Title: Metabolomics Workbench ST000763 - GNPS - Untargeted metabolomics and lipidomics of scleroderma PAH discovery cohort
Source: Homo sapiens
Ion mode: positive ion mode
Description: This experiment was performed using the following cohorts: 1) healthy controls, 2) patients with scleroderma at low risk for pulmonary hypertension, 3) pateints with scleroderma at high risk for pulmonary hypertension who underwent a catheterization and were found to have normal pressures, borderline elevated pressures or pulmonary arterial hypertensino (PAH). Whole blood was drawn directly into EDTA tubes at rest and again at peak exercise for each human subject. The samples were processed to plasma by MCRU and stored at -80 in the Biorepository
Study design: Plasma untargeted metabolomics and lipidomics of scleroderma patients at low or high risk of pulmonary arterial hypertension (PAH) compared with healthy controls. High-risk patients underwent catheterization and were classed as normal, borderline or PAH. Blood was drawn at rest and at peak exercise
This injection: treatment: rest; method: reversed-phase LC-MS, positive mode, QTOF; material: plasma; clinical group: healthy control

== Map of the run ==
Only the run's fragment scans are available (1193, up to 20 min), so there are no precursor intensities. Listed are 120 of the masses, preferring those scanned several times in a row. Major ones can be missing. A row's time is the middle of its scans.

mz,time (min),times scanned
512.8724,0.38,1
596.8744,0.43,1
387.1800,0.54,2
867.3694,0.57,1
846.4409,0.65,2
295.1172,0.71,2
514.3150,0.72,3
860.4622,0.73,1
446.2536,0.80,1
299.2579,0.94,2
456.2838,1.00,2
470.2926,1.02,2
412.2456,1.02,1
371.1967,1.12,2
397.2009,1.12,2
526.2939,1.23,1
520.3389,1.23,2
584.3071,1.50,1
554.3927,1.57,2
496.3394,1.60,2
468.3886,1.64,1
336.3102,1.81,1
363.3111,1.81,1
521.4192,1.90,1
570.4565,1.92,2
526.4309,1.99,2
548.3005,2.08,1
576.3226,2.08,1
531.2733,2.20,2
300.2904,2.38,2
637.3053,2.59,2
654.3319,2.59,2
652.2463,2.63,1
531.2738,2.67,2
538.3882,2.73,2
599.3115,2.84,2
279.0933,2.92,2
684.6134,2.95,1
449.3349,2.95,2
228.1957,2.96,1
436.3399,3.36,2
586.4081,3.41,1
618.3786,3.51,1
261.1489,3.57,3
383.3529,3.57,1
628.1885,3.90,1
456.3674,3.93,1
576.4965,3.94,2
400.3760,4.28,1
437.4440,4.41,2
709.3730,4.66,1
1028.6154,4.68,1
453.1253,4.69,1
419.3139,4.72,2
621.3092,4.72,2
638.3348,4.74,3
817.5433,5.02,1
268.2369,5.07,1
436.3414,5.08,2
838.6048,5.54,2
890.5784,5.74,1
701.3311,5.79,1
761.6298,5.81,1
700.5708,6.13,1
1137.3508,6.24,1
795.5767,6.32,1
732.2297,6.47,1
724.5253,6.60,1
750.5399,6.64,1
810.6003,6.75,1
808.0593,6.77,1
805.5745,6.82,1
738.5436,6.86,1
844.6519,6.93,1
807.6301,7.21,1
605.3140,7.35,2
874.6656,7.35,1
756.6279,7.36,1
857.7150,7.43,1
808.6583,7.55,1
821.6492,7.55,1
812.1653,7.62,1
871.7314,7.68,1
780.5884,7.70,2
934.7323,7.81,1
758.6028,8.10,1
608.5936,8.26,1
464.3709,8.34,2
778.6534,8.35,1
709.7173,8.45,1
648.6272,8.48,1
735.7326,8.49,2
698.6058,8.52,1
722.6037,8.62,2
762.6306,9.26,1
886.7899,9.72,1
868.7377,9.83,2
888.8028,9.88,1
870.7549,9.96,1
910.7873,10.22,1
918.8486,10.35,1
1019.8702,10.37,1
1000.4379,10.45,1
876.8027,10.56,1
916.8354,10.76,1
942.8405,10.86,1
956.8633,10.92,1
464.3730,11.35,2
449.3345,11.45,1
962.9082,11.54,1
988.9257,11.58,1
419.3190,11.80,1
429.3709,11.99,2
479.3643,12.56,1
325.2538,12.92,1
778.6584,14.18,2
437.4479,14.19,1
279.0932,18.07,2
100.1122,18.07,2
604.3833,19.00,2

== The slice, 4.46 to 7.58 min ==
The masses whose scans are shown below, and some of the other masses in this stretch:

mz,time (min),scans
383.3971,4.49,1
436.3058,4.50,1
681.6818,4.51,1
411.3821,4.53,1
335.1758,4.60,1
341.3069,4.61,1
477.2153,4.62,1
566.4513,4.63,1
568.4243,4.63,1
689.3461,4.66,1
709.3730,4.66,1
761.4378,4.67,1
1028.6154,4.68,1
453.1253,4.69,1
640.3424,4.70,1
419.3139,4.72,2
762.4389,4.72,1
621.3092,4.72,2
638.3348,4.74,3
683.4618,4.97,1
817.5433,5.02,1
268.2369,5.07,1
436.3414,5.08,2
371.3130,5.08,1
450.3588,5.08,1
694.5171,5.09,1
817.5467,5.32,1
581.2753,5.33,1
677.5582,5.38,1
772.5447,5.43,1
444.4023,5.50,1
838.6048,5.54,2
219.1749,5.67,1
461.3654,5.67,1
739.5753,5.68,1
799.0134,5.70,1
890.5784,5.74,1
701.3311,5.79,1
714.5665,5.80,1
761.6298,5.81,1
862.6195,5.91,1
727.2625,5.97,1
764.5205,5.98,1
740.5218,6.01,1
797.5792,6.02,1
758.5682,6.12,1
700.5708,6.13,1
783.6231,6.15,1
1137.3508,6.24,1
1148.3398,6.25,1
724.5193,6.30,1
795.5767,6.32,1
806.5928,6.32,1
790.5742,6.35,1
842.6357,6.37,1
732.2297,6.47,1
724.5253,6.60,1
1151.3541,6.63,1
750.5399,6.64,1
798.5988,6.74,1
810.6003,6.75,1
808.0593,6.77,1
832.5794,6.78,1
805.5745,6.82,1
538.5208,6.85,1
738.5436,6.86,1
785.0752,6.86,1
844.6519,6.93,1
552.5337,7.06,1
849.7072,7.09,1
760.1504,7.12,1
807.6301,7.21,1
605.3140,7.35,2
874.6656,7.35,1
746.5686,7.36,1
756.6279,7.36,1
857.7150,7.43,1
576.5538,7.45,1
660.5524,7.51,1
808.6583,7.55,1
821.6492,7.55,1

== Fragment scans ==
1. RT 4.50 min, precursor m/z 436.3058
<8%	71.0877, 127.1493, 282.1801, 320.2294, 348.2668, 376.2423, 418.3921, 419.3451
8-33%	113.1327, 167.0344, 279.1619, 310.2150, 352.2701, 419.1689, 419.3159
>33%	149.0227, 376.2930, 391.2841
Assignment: Neutral losses: CH3NO to 391.2841. By mass alone: 127.1493 C9H19+, 113.1327 C8H17+.

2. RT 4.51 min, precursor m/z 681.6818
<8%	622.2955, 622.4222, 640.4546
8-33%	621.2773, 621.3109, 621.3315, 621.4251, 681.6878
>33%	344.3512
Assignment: Ranked ion formulas (unconfirmed): C43H89N2O3+ 0.09.

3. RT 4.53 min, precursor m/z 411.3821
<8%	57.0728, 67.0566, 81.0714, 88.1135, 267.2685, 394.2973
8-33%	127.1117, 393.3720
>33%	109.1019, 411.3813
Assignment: Composition C26H51O3+; not identified further. Confidence 1.00.
Peak formulas, by exact mass: 411.3813 = C26H51O3+ precursor | 393.3720 = C26H49O2+ | 267.2685 = C18H35O+ | 127.1117 = C8H15O+ | 109.1019 = C8H13+

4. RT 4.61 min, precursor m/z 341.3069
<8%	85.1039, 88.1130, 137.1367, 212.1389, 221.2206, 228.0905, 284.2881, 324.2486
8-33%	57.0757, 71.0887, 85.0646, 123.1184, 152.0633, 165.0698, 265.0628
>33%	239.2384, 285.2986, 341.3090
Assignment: By mass alone: 88.1130 C5H14N+.

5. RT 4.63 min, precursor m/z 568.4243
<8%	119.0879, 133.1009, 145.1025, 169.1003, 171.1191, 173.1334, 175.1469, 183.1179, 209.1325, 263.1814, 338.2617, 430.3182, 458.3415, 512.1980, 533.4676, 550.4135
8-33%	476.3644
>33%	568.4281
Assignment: Neutral losses: H2O to 550.4135. By mass alone: 173.1334 C13H17+, 145.1025 C11H13+.

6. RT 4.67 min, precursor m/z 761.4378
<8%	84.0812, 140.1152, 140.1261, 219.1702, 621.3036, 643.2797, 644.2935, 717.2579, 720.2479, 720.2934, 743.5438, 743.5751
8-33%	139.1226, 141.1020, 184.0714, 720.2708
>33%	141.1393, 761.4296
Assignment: By mass alone: 141.1393 C8H17N2+, 84.0812 C5H10N+.

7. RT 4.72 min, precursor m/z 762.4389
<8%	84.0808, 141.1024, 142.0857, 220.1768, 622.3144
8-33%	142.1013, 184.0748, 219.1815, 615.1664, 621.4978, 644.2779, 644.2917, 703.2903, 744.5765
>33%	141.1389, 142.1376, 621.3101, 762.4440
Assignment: By mass alone: 141.1389 C8H17N2+, 84.0808 C5H10N+.

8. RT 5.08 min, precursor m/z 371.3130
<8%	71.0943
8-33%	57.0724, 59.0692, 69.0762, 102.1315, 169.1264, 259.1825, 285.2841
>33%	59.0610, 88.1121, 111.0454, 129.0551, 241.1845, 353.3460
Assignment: Composition C22H43O4+; not identified further. A better scan would help confirm this.

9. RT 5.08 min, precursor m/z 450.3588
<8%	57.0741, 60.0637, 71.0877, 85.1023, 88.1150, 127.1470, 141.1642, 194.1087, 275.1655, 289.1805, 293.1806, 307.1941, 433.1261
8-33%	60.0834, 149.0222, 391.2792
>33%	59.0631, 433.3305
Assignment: Best ion formula, uncertain: C27H48NO4+. Another ion of the same compound would help confirm this. Confidence 0.85.
Peak formulas, by exact mass: 433.3305 = C27H45O4+ | 149.0222 = C8H5O3+ | 141.1642 = C10H21+ | 127.1470 = C9H19+ | 85.1023 = C6H13+

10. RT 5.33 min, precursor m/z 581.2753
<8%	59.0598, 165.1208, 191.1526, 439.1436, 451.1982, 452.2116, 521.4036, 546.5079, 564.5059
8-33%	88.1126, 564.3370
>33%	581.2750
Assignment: By mass alone: 88.1126 C5H14N+, 59.0598 C2H7N2+.

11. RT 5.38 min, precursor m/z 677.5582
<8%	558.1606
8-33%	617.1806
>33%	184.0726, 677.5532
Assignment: Level 3: SM 32:0;O2 | C37H77N2O6P | [M+H]+.
Peak formulas, by exact mass: 677.5532 = C37H78N2O6P+ precursor | 184.0726 = C5H15NO4P+

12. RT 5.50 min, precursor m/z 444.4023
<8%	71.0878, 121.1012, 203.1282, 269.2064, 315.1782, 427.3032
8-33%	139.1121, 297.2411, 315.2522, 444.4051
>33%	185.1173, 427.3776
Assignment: Likely formula C26H50O4 ([M+NH4]+, ion C26H54NO4+). Confidence 1.00.
Peak formulas, by exact mass: 444.4051 = C26H54NO4+ precursor | 427.3776 = C26H51O4+ | 315.2522 = C18H35O4+ | 203.1282 = C10H19O4+ | 185.1173 = C10H17O3+ | 139.1121 = C9H15O+ | 121.1012 = C9H13+

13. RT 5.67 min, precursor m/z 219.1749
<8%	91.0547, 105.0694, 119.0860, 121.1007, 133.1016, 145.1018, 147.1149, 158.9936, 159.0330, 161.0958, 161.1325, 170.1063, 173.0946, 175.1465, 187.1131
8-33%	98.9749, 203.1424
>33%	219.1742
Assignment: Composition C15H23O+; not identified further. Confidence 1.00.
Peak formulas, by exact mass: 219.1742 = C15H23O+ precursor | 203.1424 = C14H19O+ | 161.1325 = C12H17+ | 161.0958 = C11H13O+ | 145.1018 = C11H13+ | 133.1016 = C10H13+ | 121.1007 = C9H13+ | 119.0860 = C9H11+ | 105.0694 = C8H9+ | 91.0547 = C7H7+

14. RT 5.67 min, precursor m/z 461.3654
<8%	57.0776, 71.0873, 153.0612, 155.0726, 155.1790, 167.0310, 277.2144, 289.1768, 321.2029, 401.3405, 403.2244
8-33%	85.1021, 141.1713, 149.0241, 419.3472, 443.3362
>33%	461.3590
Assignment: Composition C29H49O4+; not identified further. A better scan would help confirm this.

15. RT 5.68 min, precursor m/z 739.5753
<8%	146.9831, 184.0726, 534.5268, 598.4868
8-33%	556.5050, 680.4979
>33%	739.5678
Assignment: Likely formula C40H81N2O6P ([M+Na]+, ion C40H81N2NaO6P+). Confidence 0.87. Likely class: Sphingolipids.
Peak formulas, by exact mass: 739.5678 = C40H81N2NaO6P+ precursor | 680.4979 = C37H72NNaO6P+

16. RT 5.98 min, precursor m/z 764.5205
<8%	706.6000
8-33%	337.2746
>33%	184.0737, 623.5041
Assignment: Composition C43H75NO8P+; not identified further. Confidence 0.99.
Peak formulas, by exact mass: 623.5041 = C41H67O4+ | 337.2746 = C21H37O3+ | 184.0737 = C5H15NO4P+

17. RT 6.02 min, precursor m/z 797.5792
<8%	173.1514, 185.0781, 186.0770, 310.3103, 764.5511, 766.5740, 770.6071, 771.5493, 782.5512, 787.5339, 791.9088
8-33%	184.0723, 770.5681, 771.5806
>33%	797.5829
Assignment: Best ion formula, uncertain: C44H82N2O8P+. Confidence 0.52.
Peak formulas, by exact mass: 797.5829 = C44H82N2O8P+ precursor | 770.5681 = C43H81NO8P+ | 184.0723 = C5H15NO4P+

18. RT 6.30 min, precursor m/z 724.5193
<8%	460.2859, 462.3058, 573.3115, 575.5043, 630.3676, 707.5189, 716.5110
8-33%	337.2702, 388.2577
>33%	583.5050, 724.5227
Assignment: Best ion formula, uncertain: C41H73NO7P+. What was isolated is the M+2 isotope of that ion. Confidence 0.82.

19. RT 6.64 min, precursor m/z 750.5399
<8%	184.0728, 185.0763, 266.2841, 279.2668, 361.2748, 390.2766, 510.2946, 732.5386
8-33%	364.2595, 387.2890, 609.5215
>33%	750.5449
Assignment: Composition C43H77NO7P+; not identified further. Confidence 1.00.
Peak formulas, by exact mass: 750.5449 = C43H77NO7P+ precursor | 732.5386 = C43H75NO6P+ | 510.2946 = C27H45NO6P+ | 387.2890 = C25H39O3+ | 364.2595 = C18H39NO4P+ | 361.2748 = C23H37O3+ | 184.0728 = C5H15NO4P+

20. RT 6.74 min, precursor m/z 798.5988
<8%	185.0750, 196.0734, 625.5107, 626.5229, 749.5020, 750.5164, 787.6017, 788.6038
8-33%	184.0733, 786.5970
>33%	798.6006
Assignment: Composition C45H85NO8P+; not identified further. Confidence 0.97.
Peak formulas, by exact mass: 798.6006 = C45H85NO8P+ precursor | 196.0734 = C6H15NO4P+ | 184.0733 = C5H15NO4P+

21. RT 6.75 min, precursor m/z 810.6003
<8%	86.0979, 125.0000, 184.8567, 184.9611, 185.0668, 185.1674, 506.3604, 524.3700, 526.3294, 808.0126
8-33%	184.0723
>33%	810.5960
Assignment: Lipid: PC 38:4 (C46H84NO8P, [M+H]+).
Peak formulas, by exact mass: 810.5960 = C46H85NO8P+ precursor | 524.3700 = C26H55NO7P+ | 184.0723 = C5H15NO4P+ | 125.0000 = C2H6O4P+

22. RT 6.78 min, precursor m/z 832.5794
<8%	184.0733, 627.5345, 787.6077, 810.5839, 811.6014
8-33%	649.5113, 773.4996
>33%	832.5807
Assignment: Comes out with scan 21, and together they fit one molecule, C46H84NO8P, as [M+H]+ there and [M+Na]+ here. The ion is then C46H84NNaO8P+.

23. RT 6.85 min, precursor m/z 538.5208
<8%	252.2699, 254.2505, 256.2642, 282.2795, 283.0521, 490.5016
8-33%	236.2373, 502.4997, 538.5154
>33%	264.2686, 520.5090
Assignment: Fragments are those of a ceramide. Mass fits Cer 18:1;O2/16:0, C34H67NO3, as [M+H]+.
Peak formulas, by exact mass: 538.5154 = C34H68NO3+ precursor | 520.5090 = C34H66NO2+ | 502.4997 = C34H64NO+ | 282.2795 = C18H36NO+ | 264.2686 = C18H34N+ | 252.2699 = C17H34N+ | 236.2373 = C16H30N+

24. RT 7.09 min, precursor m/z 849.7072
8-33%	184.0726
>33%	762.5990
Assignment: Composition C47H98N2O8P+; not identified further. Confidence 0.96.
Peak formulas, by exact mass: 762.5990 = C42H85NO8P+ | 184.0726 = C5H15NO4P+

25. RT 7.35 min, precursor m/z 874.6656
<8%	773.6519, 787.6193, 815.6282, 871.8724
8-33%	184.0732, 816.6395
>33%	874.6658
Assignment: [M+H]+ of PC O-44:7, C52H92NO7P (rule-based lipid annotation).
Peak formulas, by exact mass: 874.6658 = C52H93NO7P+ precursor | 815.6282 = C50H88O6P+ | 184.0732 = C5H15NO4P+

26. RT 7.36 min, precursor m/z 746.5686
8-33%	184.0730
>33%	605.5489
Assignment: Composition C41H81NO8P+; not identified further. Confidence 0.99. Likely class: Glycerophospholipids.
Peak formulas, by exact mass: 605.5489 = C39H73O4+ | 184.0730 = C5H15NO4P+

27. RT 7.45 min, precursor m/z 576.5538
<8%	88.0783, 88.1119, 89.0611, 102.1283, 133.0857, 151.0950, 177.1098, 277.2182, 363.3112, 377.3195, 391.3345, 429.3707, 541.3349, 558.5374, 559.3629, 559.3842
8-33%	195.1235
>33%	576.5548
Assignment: Likely formula C34H70O5 ([M+NH4]+, ion C34H74NO5+). Confidence 0.82.
Peak formulas, by exact mass: 576.5548 = C34H74NO5+ precursor | 363.3112 = C20H43O5+ | 195.1235 = C8H19O5+
Structure candidates for C34H70O5 [M+NH4]+, most likely first: CCCCCCCCCCCCCCCCCCCCCCCCCCOCCOCCOCCOCCO (in silico) (0.17) | CCCCCCCCCCCCCOCCOCCOCCOCCOCCCCCCCCCCCCC (0.07) | something else (0.76)

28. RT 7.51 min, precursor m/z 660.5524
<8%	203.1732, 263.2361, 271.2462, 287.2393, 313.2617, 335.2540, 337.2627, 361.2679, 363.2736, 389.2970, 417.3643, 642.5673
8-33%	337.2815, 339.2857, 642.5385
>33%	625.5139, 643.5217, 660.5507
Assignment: Composition C39H75NNaO5+; not identified further. Another ion of the same compound would help confirm this. Confidence 0.93.
Peak formulas, by exact mass: 660.5507 = C39H75NNaO5+ precursor | 642.5385 = C39H73NNaO4+ | 339.2857 = C19H40NaO3+ | 335.2540 = C19H36NaO3+ | 287.2393 = C20H31O+

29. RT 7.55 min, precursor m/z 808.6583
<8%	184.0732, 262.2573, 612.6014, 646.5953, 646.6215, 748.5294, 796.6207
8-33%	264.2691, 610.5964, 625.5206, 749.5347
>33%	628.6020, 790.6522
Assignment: Tentatively the lipid HexCer 42:3;O2 (C48H89NO8, [M+H]+). Confidence 0.52.
Peak formulas, by exact mass: 790.6522 = C48H88NO7+ | 628.6020 = C42H78NO2+ | 610.5964 = C42H76NO+ | 264.2691 = C18H34N+

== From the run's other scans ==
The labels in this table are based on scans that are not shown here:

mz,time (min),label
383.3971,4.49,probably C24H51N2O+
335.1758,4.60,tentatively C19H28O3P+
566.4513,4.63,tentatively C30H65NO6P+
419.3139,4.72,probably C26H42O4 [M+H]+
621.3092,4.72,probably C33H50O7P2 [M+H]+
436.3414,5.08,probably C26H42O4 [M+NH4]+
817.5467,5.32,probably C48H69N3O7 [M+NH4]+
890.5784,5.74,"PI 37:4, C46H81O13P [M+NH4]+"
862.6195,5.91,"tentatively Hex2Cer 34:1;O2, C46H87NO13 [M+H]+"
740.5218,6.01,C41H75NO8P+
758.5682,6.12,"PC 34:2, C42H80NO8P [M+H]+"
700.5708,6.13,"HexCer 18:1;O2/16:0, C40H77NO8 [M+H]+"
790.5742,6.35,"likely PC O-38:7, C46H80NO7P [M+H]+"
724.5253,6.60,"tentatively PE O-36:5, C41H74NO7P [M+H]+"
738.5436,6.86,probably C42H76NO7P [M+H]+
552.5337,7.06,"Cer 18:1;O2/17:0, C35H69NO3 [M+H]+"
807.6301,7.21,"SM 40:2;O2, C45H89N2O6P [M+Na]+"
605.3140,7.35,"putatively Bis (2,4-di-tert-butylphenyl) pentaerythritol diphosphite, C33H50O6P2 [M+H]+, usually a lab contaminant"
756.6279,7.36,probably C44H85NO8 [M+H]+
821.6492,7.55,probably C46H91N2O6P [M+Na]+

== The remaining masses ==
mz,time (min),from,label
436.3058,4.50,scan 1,unlabelled
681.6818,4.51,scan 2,unlabelled
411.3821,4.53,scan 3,C26H51O3+
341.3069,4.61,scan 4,unlabelled
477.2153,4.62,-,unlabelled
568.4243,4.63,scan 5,unlabelled
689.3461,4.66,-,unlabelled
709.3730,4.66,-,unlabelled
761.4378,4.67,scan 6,unlabelled
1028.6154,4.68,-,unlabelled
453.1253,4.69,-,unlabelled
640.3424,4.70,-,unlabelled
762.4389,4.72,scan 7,unlabelled
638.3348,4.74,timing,probably [M+NH4]+ of the molecule that gives 621.3092 (C33H50O7P2)
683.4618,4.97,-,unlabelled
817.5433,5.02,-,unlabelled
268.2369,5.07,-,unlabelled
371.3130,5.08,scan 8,probably C22H43O4+
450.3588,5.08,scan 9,tentatively C27H48NO4+
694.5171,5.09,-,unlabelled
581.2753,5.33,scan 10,unlabelled
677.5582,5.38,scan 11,"SM 32:0;O2, C37H77N2O6P [M+H]+"
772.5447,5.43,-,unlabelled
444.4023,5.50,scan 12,probably C26H50O4 [M+NH4]+
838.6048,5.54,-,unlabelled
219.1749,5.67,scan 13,C15H23O+
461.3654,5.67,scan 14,probably C29H49O4+
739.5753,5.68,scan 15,probably C40H81N2O6P [M+Na]+
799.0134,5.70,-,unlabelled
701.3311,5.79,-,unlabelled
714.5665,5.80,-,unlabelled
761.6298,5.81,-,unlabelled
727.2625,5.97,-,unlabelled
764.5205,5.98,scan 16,C43H75NO8P+
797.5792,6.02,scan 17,tentatively C44H82N2O8P+
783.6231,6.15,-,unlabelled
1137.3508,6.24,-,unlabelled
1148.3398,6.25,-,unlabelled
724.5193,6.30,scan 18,perhaps an isotope peak of C41H73NO7P+
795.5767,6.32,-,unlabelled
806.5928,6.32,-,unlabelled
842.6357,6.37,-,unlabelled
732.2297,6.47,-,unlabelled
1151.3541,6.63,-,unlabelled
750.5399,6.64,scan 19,C43H77NO7P+
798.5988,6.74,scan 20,C45H85NO8P+
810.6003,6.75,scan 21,"PC 38:4, C46H84NO8P [M+H]+"
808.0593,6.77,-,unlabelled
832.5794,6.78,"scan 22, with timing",probably [M+Na]+ of the molecule that gives 810.6003 (PC 38:4)
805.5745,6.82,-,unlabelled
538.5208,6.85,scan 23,"Cer 18:1;O2/16:0, C34H67NO3 [M+H]+"
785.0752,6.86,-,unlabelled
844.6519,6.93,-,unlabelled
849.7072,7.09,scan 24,C47H98N2O8P+
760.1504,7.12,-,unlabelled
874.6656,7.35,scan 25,"PC O-44:7, C52H92NO7P [M+H]+"
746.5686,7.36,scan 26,C41H81NO8P+
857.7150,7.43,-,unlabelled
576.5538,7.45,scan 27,probably C34H70O5 [M+NH4]+
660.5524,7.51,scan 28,probably C39H75NNaO5+
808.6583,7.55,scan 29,"tentatively HexCer 42:3;O2, C48H89NO8 [M+H]+"

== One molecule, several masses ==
- At 4.72 min, 2 masses probably come from one molecule, C33H50O7P2: 621.3092 [M+H]+ and 638.3348 [M+NH4]+.
- At 6.75 min, 2 masses probably come from one molecule, PC 38:4 (C46H84NO8P): 810.6003 [M+H]+ and 832.5794 [M+Na]+.